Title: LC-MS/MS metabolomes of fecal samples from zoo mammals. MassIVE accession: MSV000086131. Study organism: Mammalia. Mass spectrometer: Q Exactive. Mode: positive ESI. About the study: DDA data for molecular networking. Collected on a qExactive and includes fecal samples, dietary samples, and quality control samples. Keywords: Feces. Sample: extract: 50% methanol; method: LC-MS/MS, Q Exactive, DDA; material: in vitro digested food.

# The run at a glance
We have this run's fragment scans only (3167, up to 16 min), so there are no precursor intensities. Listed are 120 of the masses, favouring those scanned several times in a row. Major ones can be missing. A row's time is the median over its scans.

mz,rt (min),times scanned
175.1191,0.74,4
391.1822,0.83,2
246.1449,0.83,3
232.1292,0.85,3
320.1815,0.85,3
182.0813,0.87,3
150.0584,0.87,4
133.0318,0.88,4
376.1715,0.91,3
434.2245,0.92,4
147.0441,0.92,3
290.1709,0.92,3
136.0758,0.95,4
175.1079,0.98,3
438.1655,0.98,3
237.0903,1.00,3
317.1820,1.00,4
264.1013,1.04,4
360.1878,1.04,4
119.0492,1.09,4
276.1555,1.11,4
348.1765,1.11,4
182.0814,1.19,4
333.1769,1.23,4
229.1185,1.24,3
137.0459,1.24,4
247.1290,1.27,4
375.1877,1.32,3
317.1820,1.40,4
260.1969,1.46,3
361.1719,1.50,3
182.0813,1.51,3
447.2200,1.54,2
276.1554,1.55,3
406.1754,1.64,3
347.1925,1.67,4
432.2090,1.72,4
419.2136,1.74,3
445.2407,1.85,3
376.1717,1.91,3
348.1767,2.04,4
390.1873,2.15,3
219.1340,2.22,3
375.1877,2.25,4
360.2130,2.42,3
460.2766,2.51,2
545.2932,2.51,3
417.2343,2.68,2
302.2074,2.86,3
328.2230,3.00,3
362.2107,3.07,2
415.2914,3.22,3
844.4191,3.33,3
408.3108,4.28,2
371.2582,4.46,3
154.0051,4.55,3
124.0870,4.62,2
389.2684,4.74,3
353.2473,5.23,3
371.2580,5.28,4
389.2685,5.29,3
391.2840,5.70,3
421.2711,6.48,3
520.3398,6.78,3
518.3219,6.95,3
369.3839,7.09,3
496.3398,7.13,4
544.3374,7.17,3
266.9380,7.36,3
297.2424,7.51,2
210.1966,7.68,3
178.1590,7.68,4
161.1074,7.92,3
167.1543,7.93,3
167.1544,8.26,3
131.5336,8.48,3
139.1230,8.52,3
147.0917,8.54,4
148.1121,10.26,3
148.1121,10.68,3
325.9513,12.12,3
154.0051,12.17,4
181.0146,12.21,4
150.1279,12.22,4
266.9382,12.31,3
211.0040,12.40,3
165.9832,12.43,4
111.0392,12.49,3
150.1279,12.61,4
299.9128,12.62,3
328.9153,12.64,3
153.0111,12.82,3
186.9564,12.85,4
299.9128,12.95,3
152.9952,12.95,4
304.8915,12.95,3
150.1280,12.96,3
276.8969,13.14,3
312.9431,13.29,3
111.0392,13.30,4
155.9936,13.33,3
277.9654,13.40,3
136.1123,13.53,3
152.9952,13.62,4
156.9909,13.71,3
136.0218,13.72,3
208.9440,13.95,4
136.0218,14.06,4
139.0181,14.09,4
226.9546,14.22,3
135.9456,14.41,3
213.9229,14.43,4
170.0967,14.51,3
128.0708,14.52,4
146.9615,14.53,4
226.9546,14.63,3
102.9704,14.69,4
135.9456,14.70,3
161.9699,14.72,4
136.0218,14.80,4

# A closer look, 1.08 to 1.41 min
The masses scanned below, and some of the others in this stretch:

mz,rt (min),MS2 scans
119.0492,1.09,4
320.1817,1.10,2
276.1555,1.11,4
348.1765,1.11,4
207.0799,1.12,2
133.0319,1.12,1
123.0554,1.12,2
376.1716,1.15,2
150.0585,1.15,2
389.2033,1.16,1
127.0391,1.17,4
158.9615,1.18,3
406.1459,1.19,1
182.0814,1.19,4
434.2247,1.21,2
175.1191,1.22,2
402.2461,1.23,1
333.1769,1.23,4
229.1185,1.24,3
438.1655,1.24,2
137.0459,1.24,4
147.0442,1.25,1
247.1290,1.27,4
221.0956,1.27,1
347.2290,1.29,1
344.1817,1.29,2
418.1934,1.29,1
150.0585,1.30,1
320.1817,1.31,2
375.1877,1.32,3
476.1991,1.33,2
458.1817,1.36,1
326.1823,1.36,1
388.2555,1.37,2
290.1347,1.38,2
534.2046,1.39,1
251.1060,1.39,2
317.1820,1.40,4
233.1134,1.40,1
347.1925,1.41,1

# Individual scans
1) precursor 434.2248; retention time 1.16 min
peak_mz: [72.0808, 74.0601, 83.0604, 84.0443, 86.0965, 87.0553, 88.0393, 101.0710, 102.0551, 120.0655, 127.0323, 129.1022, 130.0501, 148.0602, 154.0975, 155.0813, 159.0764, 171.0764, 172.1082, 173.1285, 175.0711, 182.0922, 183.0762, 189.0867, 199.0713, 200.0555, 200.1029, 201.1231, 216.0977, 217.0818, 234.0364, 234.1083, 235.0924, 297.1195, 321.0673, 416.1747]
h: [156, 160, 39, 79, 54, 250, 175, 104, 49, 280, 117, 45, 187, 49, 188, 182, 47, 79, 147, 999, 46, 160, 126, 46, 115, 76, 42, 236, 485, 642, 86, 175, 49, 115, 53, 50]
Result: Ion C17H32N5O8+, likely [M+H]+ of C17H31N5O8; structure open. Class: Polypeptides.
Ranked candidates for C17H31N5O8 [M+H]+: 17% CC(C)C(NC(=O)C(N)C(C)O)C(=O)NC(CC(N)=O)C(=O)NC(C(=O)O)C(C)O (in silico); 83% something else
Peaks: m/z 235.0924 C8H15N2O6+; m/z 234.1083 C8H16N3O5+; m/z 234.0364 C6H8N3O7+; m/z 217.0818 C8H13N2O5+; m/z 216.0977 C8H14N3O4+; m/z 201.1231 C9H17N2O3+; m/z 200.1029 C8H14N3O3+; m/z 200.0555 C8H10NO5+; m/z 199.0713 C8H11N2O4+; m/z 189.0867 C7H13N2O4+; m/z 183.0762 C8H11N2O3+; m/z 182.0922 C8H12N3O2+; m/z 175.0711 C6H11N2O4+; m/z 173.1285 C8H17N2O2+; m/z 172.1082 C7H14N3O2+; m/z 171.0764 C7H11N2O3+; m/z 159.0764 C6H11N2O3+; m/z 155.0813 C7H11N2O2+; m/z 154.0975 C7H12N3O+; m/z 148.0602 C5H10NO4+; m/z 130.0501 C5H8NO3+; m/z 129.1022 C6H13N2O+; m/z 120.0655 C4H10NO3+; m/z 102.0551 C4H8NO2+; m/z 101.0710 C4H9N2O+; m/z 88.0393 C3H6NO2+; m/z 87.0553 C3H7N2O+; m/z 86.0965 C5H12N+; m/z 84.0443 C4H6NO+; m/z 74.0601 C3H8NO+; m/z 72.0808 C4H10N+

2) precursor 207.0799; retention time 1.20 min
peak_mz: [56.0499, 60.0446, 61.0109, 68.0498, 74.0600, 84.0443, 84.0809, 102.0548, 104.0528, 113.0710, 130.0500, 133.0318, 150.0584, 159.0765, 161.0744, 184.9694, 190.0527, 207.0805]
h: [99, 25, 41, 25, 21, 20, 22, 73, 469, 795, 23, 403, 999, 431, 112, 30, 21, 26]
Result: Neutral formula C7H14N2O3S ([M+H]+); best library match Glycyl-dl-methionine, SMILES CSCCC(NC(=O)CN)C(=O)O. Regioisomers cannot be ruled out by MS2. Class: Organic acids and derivatives > Carboxylic acids and derivatives.
Peaks: m/z 207.0805 C7H15N2O3S+ precursor; m/z 190.0527 C7H12NO3S+; m/z 161.0744 C6H13N2OS+; m/z 159.0765 C6H11N2O3+; m/z 150.0584 C5H12NO2S+ (*NC(CCSC)C(=O)O); m/z 133.0318 C5H9O2S+ (*C(CCSC)C(=O)O); m/z 130.0500 C5H8NO3+; m/z 113.0710 C5H9N2O+; m/z 104.0528 C4H10NS+; m/z 102.0548 C4H8NO2+; m/z 84.0809 C5H10N+; m/z 84.0443 C4H6NO+; m/z 74.0600 C3H8NO+; m/z 68.0498 C4H6N+; m/z 61.0109 C2H5S+; m/z 60.0446 C2H6NO+; m/z 56.0499 C3H6N+

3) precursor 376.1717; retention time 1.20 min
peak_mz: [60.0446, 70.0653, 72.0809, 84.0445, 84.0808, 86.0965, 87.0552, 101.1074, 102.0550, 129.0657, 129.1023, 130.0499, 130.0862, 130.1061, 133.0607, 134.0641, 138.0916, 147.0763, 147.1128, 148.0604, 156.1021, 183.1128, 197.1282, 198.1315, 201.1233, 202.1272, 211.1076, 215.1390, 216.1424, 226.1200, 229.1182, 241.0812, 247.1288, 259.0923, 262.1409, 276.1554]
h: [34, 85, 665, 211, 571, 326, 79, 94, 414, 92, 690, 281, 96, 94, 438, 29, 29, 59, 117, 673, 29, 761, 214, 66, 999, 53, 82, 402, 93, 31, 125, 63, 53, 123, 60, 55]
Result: [M+H]+ of C15H25N3O8; a weak lead is Glu-Val-Glu, CC(C)C(NC(=O)C(N)CCC(=O)O)C(=O)NC(CCC(=O)O)C(=O)O or something close to it.
Peaks: m/z 276.1554 C11H22N3O5+; m/z 259.0923 C10H15N2O6+; m/z 247.1288 C10H19N2O5+; m/z 241.0812 C10H13N2O5+; m/z 229.1182 C10H17N2O4+; m/z 215.1390 C10H19N2O3+; m/z 211.1076 C10H15N2O3+; m/z 201.1233 C9H17N2O3+; m/z 197.1282 C10H17N2O2+; m/z 183.1128 C9H15N2O2+; m/z 148.0604 C5H10NO4+; m/z 147.1128 C6H15N2O2+; m/z 147.0763 C5H11N2O3+; m/z 133.0607 C4H9N2O3+; m/z 130.0862 C6H12NO2+; m/z 130.0499 C5H8NO3+; m/z 129.1023 C6H13N2O+; m/z 129.0657 C5H9N2O2+; m/z 102.0550 C4H8NO2+; m/z 101.1074 C5H13N2+; m/z 87.0552 C3H7N2O+; m/z 86.0965 C5H12N+; m/z 84.0808 C5H10N+; m/z 84.0445 C4H6NO+; m/z 72.0809 C4H10N+; m/z 70.0653 C4H8N+

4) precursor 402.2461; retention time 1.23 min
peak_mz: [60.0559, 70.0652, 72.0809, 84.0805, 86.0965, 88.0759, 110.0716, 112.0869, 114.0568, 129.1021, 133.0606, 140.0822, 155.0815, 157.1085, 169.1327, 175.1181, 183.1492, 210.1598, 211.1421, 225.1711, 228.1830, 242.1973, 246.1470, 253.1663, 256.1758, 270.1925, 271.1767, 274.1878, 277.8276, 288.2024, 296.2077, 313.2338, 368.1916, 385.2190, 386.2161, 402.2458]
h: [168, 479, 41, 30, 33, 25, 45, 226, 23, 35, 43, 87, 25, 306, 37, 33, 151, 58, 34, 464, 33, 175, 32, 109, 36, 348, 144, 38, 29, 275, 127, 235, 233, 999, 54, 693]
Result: Ion C16H32N7O5+, likely [M+H]+ of C16H31N7O5; structure open. Class: Polypeptides.
Peaks: m/z 402.2458 C16H32N7O5+ precursor; m/z 385.2190 C16H29N6O5+; m/z 313.2338 C14H29N6O2+; m/z 296.2077 C14H26N5O2+; m/z 288.2024 C12H26N5O3+; m/z 271.1767 C12H23N4O3+; m/z 270.1925 C12H24N5O2+; m/z 253.1663 C12H21N4O2+; m/z 242.1973 C11H24N5O+; m/z 225.1711 C11H21N4O+; m/z 210.1598 C11H20N3O+; m/z 183.1492 C10H19N2O+; m/z 157.1085 C6H13N4O+; m/z 140.0822 C6H10N3O+; m/z 133.0606 C4H9N2O3+; m/z 112.0869 C5H10N3+; m/z 110.0716 C5H8N3+; m/z 72.0809 C4H10N+; m/z 70.0652 C4H8N+

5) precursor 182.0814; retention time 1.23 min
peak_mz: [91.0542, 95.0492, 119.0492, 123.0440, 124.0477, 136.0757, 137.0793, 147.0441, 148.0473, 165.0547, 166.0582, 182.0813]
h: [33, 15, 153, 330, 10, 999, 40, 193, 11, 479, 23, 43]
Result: Putatively Tyrosine (C9H11NO3, [M+H]+): NC(Cc1ccc(O)cc1)C(=O)O. Belongs to Carboxylic acids and derivatives.
Peaks: m/z 182.0813 C9H12NO3+ precursor; m/z 165.0547 C9H9O3+; m/z 147.0441 C9H7O2+; m/z 136.0757 C8H10NO+; m/z 123.0440 C7H7O2+; m/z 119.0492 C8H7O+; m/z 95.0492 C6H7O+; m/z 91.0542 C7H7+

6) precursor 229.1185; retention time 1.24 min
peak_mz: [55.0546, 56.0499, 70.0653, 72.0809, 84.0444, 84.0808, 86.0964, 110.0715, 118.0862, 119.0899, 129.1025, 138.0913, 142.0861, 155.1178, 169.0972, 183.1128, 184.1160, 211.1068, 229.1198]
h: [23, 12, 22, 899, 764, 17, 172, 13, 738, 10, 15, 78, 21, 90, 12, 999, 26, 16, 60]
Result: Ion formula C10H17N2O4+; adduct and structure open. Class: Carboxylic acids and derivatives.
Peaks: m/z 229.1198 C10H17N2O4+ precursor; m/z 183.1128 C9H15N2O2+; m/z 155.1178 C8H15N2O+; m/z 138.0913 C8H12NO+; m/z 118.0862 C5H12NO2+; m/z 86.0964 C5H12N+; m/z 84.0444 C4H6NO+; m/z 72.0809 C4H10N+

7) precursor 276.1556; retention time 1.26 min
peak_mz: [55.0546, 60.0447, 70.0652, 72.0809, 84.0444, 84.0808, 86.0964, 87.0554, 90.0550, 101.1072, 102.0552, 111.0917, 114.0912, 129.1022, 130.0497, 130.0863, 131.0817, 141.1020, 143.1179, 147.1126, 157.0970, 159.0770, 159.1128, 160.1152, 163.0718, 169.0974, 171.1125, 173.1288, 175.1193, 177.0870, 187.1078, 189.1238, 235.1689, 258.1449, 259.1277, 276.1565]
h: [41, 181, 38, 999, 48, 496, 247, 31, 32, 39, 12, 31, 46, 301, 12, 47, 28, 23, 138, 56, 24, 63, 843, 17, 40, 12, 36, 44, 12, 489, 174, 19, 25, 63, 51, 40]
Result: Ion C11H22N3O5+, likely [M+H]+ of C11H21N3O5; structure open.
Peaks: m/z 276.1565 C11H22N3O5+ precursor; m/z 258.1449 C11H20N3O4+; m/z 187.1078 C8H15N2O3+; m/z 177.0870 C6H13N2O4+; m/z 173.1288 C8H17N2O2+; m/z 163.0718 C5H11N2O4+; m/z 159.1128 C7H15N2O2+; m/z 159.0770 C6H11N2O3+; m/z 147.1126 C6H15N2O2+; m/z 143.1179 C7H15N2O+; m/z 130.0863 C6H12NO2+; m/z 129.1022 C6H13N2O+; m/z 114.0912 C6H12NO+; m/z 86.0964 C5H12N+; m/z 84.0808 C5H10N+; m/z 84.0444 C4H6NO+; m/z 72.0809 C4H10N+; m/z 60.0447 C2H6NO+; m/z 55.0546 C4H7+

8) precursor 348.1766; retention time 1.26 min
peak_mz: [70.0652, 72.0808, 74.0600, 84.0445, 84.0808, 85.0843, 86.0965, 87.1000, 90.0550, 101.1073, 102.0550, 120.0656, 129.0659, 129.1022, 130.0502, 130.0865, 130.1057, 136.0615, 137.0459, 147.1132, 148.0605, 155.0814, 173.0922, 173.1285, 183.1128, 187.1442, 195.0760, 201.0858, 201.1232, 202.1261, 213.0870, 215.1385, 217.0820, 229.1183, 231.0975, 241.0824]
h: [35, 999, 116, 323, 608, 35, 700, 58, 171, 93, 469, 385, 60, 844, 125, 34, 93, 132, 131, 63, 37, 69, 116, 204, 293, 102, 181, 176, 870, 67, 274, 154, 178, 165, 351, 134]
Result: Ion C14H26N3O7+, likely [M+H]+ of C14H25N3O7; structure open.
Peaks: m/z 231.0975 C9H15N2O5+; m/z 229.1183 C10H17N2O4+; m/z 217.0820 C8H13N2O5+; m/z 215.1385 C10H19N2O3+; m/z 213.0870 C9H13N2O4+; m/z 201.1232 C9H17N2O3+; m/z 187.1442 C9H19N2O2+; m/z 183.1128 C9H15N2O2+; m/z 173.1285 C8H17N2O2+; m/z 173.0922 C7H13N2O3+; m/z 155.0814 C7H11N2O2+; m/z 147.1132 C6H15N2O2+; m/z 130.0502 C5H8NO3+; m/z 129.1022 C6H13N2O+; m/z 129.0659 C5H9N2O2+; m/z 120.0656 C4H10NO3+; m/z 102.0550 C4H8NO2+; m/z 101.1073 C5H13N2+; m/z 90.0550 C3H8NO2+; m/z 86.0965 C5H12N+; m/z 84.0808 C5H10N+; m/z 84.0445 C4H6NO+; m/z 74.0600 C3H8NO+; m/z 72.0808 C4H10N+

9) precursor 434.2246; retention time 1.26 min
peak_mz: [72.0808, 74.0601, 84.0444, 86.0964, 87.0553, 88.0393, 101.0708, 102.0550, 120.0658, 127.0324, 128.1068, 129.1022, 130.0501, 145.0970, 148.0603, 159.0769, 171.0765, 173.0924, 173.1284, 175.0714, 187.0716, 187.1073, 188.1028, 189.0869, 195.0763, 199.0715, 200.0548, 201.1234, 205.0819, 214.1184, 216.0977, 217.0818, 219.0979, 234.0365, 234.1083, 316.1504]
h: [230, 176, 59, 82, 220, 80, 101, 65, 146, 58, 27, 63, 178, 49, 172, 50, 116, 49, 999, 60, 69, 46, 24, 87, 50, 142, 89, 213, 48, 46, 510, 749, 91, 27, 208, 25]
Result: Ion C17H32N5O8+, likely [M+H]+ of C17H31N5O8; structure open. Class: Polypeptides.
Ranked candidates for C17H31N5O8 [M+H]+: 17% CC(C)C(NC(=O)C(N)C(C)O)C(=O)NC(CC(N)=O)C(=O)NC(C(=O)O)C(C)O (in silico); 83% something else
Peaks: m/z 234.1083 C8H16N3O5+; m/z 219.0979 C8H15N2O5+; m/z 217.0818 C8H13N2O5+; m/z 216.0977 C8H14N3O4+; m/z 214.1184 C9H16N3O3+; m/z 205.0819 C7H13N2O5+; m/z 201.1234 C9H17N2O3+; m/z 200.0548 C8H10NO5+; m/z 199.0715 C8H11N2O4+; m/z 195.0763 C9H11N2O3+; m/z 189.0869 C7H13N2O4+; m/z 187.1073 C8H15N2O3+; m/z 187.0716 C7H11N2O4+; m/z 175.0714 C6H11N2O4+; m/z 173.1284 C8H17N2O2+; m/z 173.0924 C7H13N2O3+; m/z 171.0765 C7H11N2O3+; m/z 159.0769 C6H11N2O3+; m/z 148.0603 C5H10NO4+; m/z 145.0970 C6H13N2O2+; m/z 130.0501 C5H8NO3+; m/z 129.1022 C6H13N2O+; m/z 120.0658 C4H10NO3+; m/z 102.0550 C4H8NO2+; m/z 101.0708 C4H9N2O+; m/z 88.0393 C3H6NO2+; m/z 87.0553 C3H7N2O+; m/z 86.0964 C5H12N+; m/z 84.0444 C4H6NO+; m/z 74.0601 C3H8NO+; m/z 72.0808 C4H10N+

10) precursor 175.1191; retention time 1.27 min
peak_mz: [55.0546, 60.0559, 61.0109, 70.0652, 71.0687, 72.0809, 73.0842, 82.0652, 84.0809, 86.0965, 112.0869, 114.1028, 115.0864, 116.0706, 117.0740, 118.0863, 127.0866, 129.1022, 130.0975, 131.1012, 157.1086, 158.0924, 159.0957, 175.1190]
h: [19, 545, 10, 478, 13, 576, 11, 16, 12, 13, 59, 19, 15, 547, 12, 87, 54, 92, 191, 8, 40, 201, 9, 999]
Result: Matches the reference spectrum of Arginine. Formula C6H14N4O2, ion [M+H]+, structure N=C(N)NCCCC(N)C(=O)O. (Organic acids and derivatives > Carboxylic acids and derivatives).
Peaks: m/z 175.1190 C6H15N4O2+ precursor; m/z 158.0924 C6H12N3O2+; m/z 157.1086 C6H13N4O+; m/z 130.0975 C5H12N3O+; m/z 116.0706 C5H10NO2+ (*CCCC(N)C(=O)O); m/z 115.0864 C5H11N2O+; m/z 114.1028 C5H12N3+; m/z 112.0869 C5H10N3+; m/z 72.0809 C4H10N+; m/z 70.0652 C4H8N+

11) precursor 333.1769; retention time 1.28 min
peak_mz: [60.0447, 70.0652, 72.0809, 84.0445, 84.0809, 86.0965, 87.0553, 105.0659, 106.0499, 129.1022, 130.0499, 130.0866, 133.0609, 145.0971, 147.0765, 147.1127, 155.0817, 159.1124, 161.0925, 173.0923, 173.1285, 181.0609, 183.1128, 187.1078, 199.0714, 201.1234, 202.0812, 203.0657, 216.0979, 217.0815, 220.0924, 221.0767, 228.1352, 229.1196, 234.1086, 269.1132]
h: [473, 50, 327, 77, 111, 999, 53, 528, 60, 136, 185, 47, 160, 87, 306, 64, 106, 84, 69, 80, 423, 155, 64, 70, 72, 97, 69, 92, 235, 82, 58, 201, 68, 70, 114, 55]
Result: Ion C13H25N4O6+, likely [M+H]+ of C13H24N4O6; structure open.
Peaks: m/z 269.1132 C12H17N2O5+; m/z 234.1086 C8H16N3O5+; m/z 221.0767 C7H13N2O6+; m/z 220.0924 C7H14N3O5+; m/z 217.0815 C8H13N2O5+; m/z 216.0979 C8H14N3O4+; m/z 203.0657 C7H11N2O5+; m/z 201.1234 C9H17N2O3+; m/z 199.0714 C8H11N2O4+; m/z 187.1078 C8H15N2O3+; m/z 183.1128 C9H15N2O2+; m/z 181.0609 C8H9N2O3+; m/z 173.1285 C8H17N2O2+; m/z 173.0923 C7H13N2O3+; m/z 161.0925 C6H13N2O3+; m/z 159.1124 C7H15N2O2+; m/z 155.0817 C7H11N2O2+; m/z 147.1127 C6H15N2O2+; m/z 147.0765 C5H11N2O3+; m/z 145.0971 C6H13N2O2+; m/z 133.0609 C4H9N2O3+; m/z 130.0866 C6H12NO2+; m/z 130.0499 C5H8NO3+; m/z 129.1022 C6H13N2O+; m/z 106.0499 C3H8NO3+; m/z 105.0659 C3H9N2O2+; m/z 87.0553 C3H7N2O+; m/z 86.0965 C5H12N+; m/z 84.0809 C5H10N+; m/z 84.0445 C4H6NO+; m/z 72.0809 C4H10N+; m/z 70.0652 C4H8N+; m/z 60.0447 C2H6NO+

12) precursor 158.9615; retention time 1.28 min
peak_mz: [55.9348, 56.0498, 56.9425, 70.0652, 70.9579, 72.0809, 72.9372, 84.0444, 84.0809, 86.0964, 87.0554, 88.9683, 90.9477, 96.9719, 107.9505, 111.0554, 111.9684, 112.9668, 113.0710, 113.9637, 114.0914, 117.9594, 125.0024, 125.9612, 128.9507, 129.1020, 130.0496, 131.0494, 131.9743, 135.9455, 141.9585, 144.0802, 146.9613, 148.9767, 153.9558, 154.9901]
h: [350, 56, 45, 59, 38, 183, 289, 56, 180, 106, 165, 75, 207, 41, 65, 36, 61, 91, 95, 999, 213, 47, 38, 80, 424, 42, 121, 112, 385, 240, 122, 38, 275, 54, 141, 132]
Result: Reads as salt cluster ion.

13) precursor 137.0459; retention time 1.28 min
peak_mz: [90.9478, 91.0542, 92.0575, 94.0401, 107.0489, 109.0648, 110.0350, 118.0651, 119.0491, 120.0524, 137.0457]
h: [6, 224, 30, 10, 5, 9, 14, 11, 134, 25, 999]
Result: Ion formula C5H5N4O+; adduct and structure open.

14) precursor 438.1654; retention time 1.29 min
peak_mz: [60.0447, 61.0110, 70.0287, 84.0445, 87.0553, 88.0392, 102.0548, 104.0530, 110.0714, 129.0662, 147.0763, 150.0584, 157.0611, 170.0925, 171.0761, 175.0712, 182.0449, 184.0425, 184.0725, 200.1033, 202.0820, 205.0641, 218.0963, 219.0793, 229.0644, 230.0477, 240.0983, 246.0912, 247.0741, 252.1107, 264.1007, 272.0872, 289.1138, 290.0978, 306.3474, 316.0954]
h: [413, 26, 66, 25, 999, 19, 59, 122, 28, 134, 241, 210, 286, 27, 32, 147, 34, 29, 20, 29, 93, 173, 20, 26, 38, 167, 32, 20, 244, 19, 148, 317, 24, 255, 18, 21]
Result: Ion C15H28N5O8S+, likely [M+H]+ of C15H27N5O8S; structure open.
Ranked candidates for C15H27N5O8S [M+H]+: 20% CSCCC(NC(=O)C(CC(N)=O)NC(=O)C(CO)NC(=O)C(N)CO)C(=O)O (in silico); 80% something else
Peaks: m/z 290.0978 C10H16N3O7+; m/z 272.0872 C10H14N3O6+; m/z 264.1007 C9H18N3O4S+; m/z 247.0741 C9H15N2O4S+; m/z 230.0477 C9H12NO4S+; m/z 202.0820 C7H12N3O4+; m/z 175.0712 C6H11N2O4+; m/z 157.0611 C6H9N2O3+; m/z 150.0584 C5H12NO2S+; m/z 147.0763 C5H11N2O3+; m/z 129.0662 C5H9N2O2+; m/z 104.0530 C4H10NS+; m/z 102.0548 C4H8NO2+; m/z 87.0553 C3H7N2O+; m/z 70.0287 C3H4NO+; m/z 60.0447 C2H6NO+

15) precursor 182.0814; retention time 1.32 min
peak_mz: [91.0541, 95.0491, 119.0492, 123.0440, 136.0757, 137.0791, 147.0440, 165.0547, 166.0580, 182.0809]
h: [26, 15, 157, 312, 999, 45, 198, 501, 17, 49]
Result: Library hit: Tyrosine; C9H11NO3; [M+H]+; NC(Cc1ccc(O)cc1)C(=O)O. Belongs to Organic acids and derivatives / Carboxylic acids and derivatives.
Peaks: m/z 182.0809 C9H12NO3+ precursor; m/z 165.0547 C9H9O3+; m/z 147.0440 C9H7O2+; m/z 136.0757 C8H10NO+; m/z 123.0440 C7H7O2+; m/z 119.0492 C8H7O+; m/z 95.0491 C6H7O+; m/z 91.0541 C7H7+

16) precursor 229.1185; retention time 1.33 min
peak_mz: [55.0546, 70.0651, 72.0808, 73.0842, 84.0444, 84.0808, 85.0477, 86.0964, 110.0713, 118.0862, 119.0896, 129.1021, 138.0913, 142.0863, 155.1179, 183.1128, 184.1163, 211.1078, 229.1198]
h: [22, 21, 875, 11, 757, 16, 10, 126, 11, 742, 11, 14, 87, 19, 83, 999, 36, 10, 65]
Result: Ion formula C10H17N2O4+; adduct and structure open. Class: Carboxylic acids and derivatives.
Ranked candidates for C10H16N2O4 [M+H]+: 29% Pyroglutamylvaline, CC(C)C(NC(=O)C1CCC(=O)N1)C(=O)O; 7% 3-(3,6-dioxo-5-propan-2-ylpiperazin-2-yl)propanoic acid, CC(C)C1NC(=O)C(CCC(=O)O)NC1=O; 64% something else
Peaks: m/z 229.1198 C10H17N2O4+ precursor; m/z 183.1128 C9H15N2O2+; m/z 155.1179 C8H15N2O+; m/z 138.0913 C8H12NO+; m/z 118.0862 C5H12NO2+; m/z 86.0964 C5H12N+; m/z 84.0444 C4H6NO+; m/z 72.0808 C4H10N+

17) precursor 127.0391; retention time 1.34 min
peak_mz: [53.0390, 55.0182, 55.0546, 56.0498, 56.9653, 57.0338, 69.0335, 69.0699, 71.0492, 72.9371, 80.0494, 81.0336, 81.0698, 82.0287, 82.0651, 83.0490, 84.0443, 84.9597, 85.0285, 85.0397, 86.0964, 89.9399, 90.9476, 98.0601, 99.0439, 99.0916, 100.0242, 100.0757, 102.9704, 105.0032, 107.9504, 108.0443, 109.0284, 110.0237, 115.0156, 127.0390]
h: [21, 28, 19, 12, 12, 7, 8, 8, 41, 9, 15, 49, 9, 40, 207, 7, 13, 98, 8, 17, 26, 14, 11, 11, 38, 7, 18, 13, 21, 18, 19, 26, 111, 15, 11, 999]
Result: Neutral losses: H2O to 109.0284, CO to 99.0439, CH2O2 to 81.0336, C2H2O3 to 53.0390. Small ions: 109.0284 C6H5O2+, 99.0439 C5H7O2+, 85.0397 C3H5N2O+, 82.0287 C4H4NO+, 81.0336 C5H5O+, 71.0492 C4H7O+, 55.0546 C4H7+, 55.0182 C3H3O+, 53.0390 C4H5+.

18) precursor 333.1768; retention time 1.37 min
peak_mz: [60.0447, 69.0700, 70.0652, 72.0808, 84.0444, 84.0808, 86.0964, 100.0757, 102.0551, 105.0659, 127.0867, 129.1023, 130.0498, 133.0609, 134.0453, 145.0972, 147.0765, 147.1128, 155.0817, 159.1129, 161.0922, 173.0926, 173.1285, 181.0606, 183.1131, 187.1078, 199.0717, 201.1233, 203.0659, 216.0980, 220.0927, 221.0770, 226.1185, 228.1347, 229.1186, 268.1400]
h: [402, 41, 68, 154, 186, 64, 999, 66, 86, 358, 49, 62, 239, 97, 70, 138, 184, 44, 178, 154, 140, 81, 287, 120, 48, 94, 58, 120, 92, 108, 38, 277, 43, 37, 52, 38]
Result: Ion C13H25N4O6+, likely [M+H]+ of C13H24N4O6; structure open.
Peaks: m/z 229.1186 C10H17N2O4+; m/z 226.1185 C10H16N3O3+; m/z 221.0770 C7H13N2O6+; m/z 216.0980 C8H14N3O4+; m/z 203.0659 C7H11N2O5+; m/z 201.1233 C9H17N2O3+; m/z 199.0717 C8H11N2O4+; m/z 187.1078 C8H15N2O3+; m/z 183.1131 C9H15N2O2+; m/z 181.0606 C8H9N2O3+; m/z 173.1285 C8H17N2O2+; m/z 173.0926 C7H13N2O3+; m/z 161.0922 C6H13N2O3+; m/z 159.1129 C7H15N2O2+; m/z 155.0817 C7H11N2O2+; m/z 147.1128 C6H15N2O2+; m/z 147.0765 C5H11N2O3+; m/z 145.0972 C6H13N2O2+; m/z 134.0453 C4H8NO4+; m/z 133.0609 C4H9N2O3+; m/z 130.0498 C5H8NO3+; m/z 129.1023 C6H13N2O+; m/z 127.0867 C6H11N2O+; m/z 105.0659 C3H9N2O2+; m/z 102.0551 C4H8NO2+; m/z 100.0757 C5H10NO+; m/z 86.0964 C5H12N+; m/z 84.0808 C5H10N+; m/z 84.0444 C4H6NO+; m/z 72.0808 C4H10N+; m/z 70.0652 C4H8N+; m/z 69.0700 C5H9+; m/z 60.0447 C2H6NO+

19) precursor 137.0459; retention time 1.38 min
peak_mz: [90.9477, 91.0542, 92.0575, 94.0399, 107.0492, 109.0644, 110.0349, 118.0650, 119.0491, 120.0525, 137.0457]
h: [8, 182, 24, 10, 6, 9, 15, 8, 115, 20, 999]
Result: Ion formula C5H5N4O+; adduct and structure open.

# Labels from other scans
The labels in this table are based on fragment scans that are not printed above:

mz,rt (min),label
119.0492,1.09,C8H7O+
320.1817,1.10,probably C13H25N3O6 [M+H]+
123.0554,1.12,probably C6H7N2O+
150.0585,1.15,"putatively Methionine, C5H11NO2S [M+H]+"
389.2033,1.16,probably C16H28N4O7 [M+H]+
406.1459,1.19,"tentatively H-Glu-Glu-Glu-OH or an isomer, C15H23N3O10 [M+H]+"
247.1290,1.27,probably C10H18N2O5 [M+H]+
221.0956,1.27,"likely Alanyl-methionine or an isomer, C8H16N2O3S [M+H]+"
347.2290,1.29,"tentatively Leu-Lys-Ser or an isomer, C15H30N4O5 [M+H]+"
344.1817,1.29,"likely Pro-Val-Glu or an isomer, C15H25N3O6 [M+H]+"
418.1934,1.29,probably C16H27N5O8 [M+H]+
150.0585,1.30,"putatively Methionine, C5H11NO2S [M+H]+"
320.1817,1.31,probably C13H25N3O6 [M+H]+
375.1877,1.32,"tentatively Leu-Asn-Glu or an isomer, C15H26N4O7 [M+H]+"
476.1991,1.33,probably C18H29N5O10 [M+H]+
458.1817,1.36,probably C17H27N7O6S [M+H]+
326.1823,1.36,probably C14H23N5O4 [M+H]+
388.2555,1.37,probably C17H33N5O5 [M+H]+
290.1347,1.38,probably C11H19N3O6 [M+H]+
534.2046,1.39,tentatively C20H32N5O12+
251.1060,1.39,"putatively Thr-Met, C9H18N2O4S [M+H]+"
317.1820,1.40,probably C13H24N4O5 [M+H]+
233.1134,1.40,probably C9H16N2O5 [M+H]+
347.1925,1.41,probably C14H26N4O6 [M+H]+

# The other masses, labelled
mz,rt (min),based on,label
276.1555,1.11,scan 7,probably C11H21N3O5 [M+H]+
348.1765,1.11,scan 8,probably C14H25N3O7 [M+H]+
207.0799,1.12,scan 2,"putatively Glycyl-dl-methionine, C7H14N2O3S [M+H]+"
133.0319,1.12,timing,probably [M+H-NH3]+ of the molecule that gives 150.0585 (putatively Methionine)
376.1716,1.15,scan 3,"tentatively Glu-Val-Glu or an isomer, C15H25N3O8 [M+H]+"
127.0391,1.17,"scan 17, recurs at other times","unlabelled (perhaps background, or a peak's tail)"
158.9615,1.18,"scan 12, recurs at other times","probably a salt cluster ion (perhaps background, or a peak's tail)"
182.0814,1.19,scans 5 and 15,"putatively Tyrosine, C9H11NO3 [M+H]+"
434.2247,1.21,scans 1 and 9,probably C17H31N5O8 [M+H]+
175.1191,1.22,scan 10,"putatively Arginine, C6H14N4O2 [M+H]+"
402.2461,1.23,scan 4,probably C16H31N7O5 [M+H]+
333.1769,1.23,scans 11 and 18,probably C13H24N4O6 [M+H]+
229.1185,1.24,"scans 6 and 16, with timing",probably [M+H-H2O]+ of the molecule that gives 247.1290 (C10H18N2O5)
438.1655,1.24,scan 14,probably C15H27N5O8S [M+H]+
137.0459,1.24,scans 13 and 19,probably C5H5N4O+
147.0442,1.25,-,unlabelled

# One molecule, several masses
- At 1.15 min, 2 masses probably come from one molecule, putatively Methionine (C5H11NO2S): 150.0585 [M+H]+ and 133.0319 [M+H-NH3]+.
- At 1.27 min, 2 masses probably come from one molecule, C10H18N2O5: 247.1290 [M+H]+ and 229.1185 [M+H-H2O]+.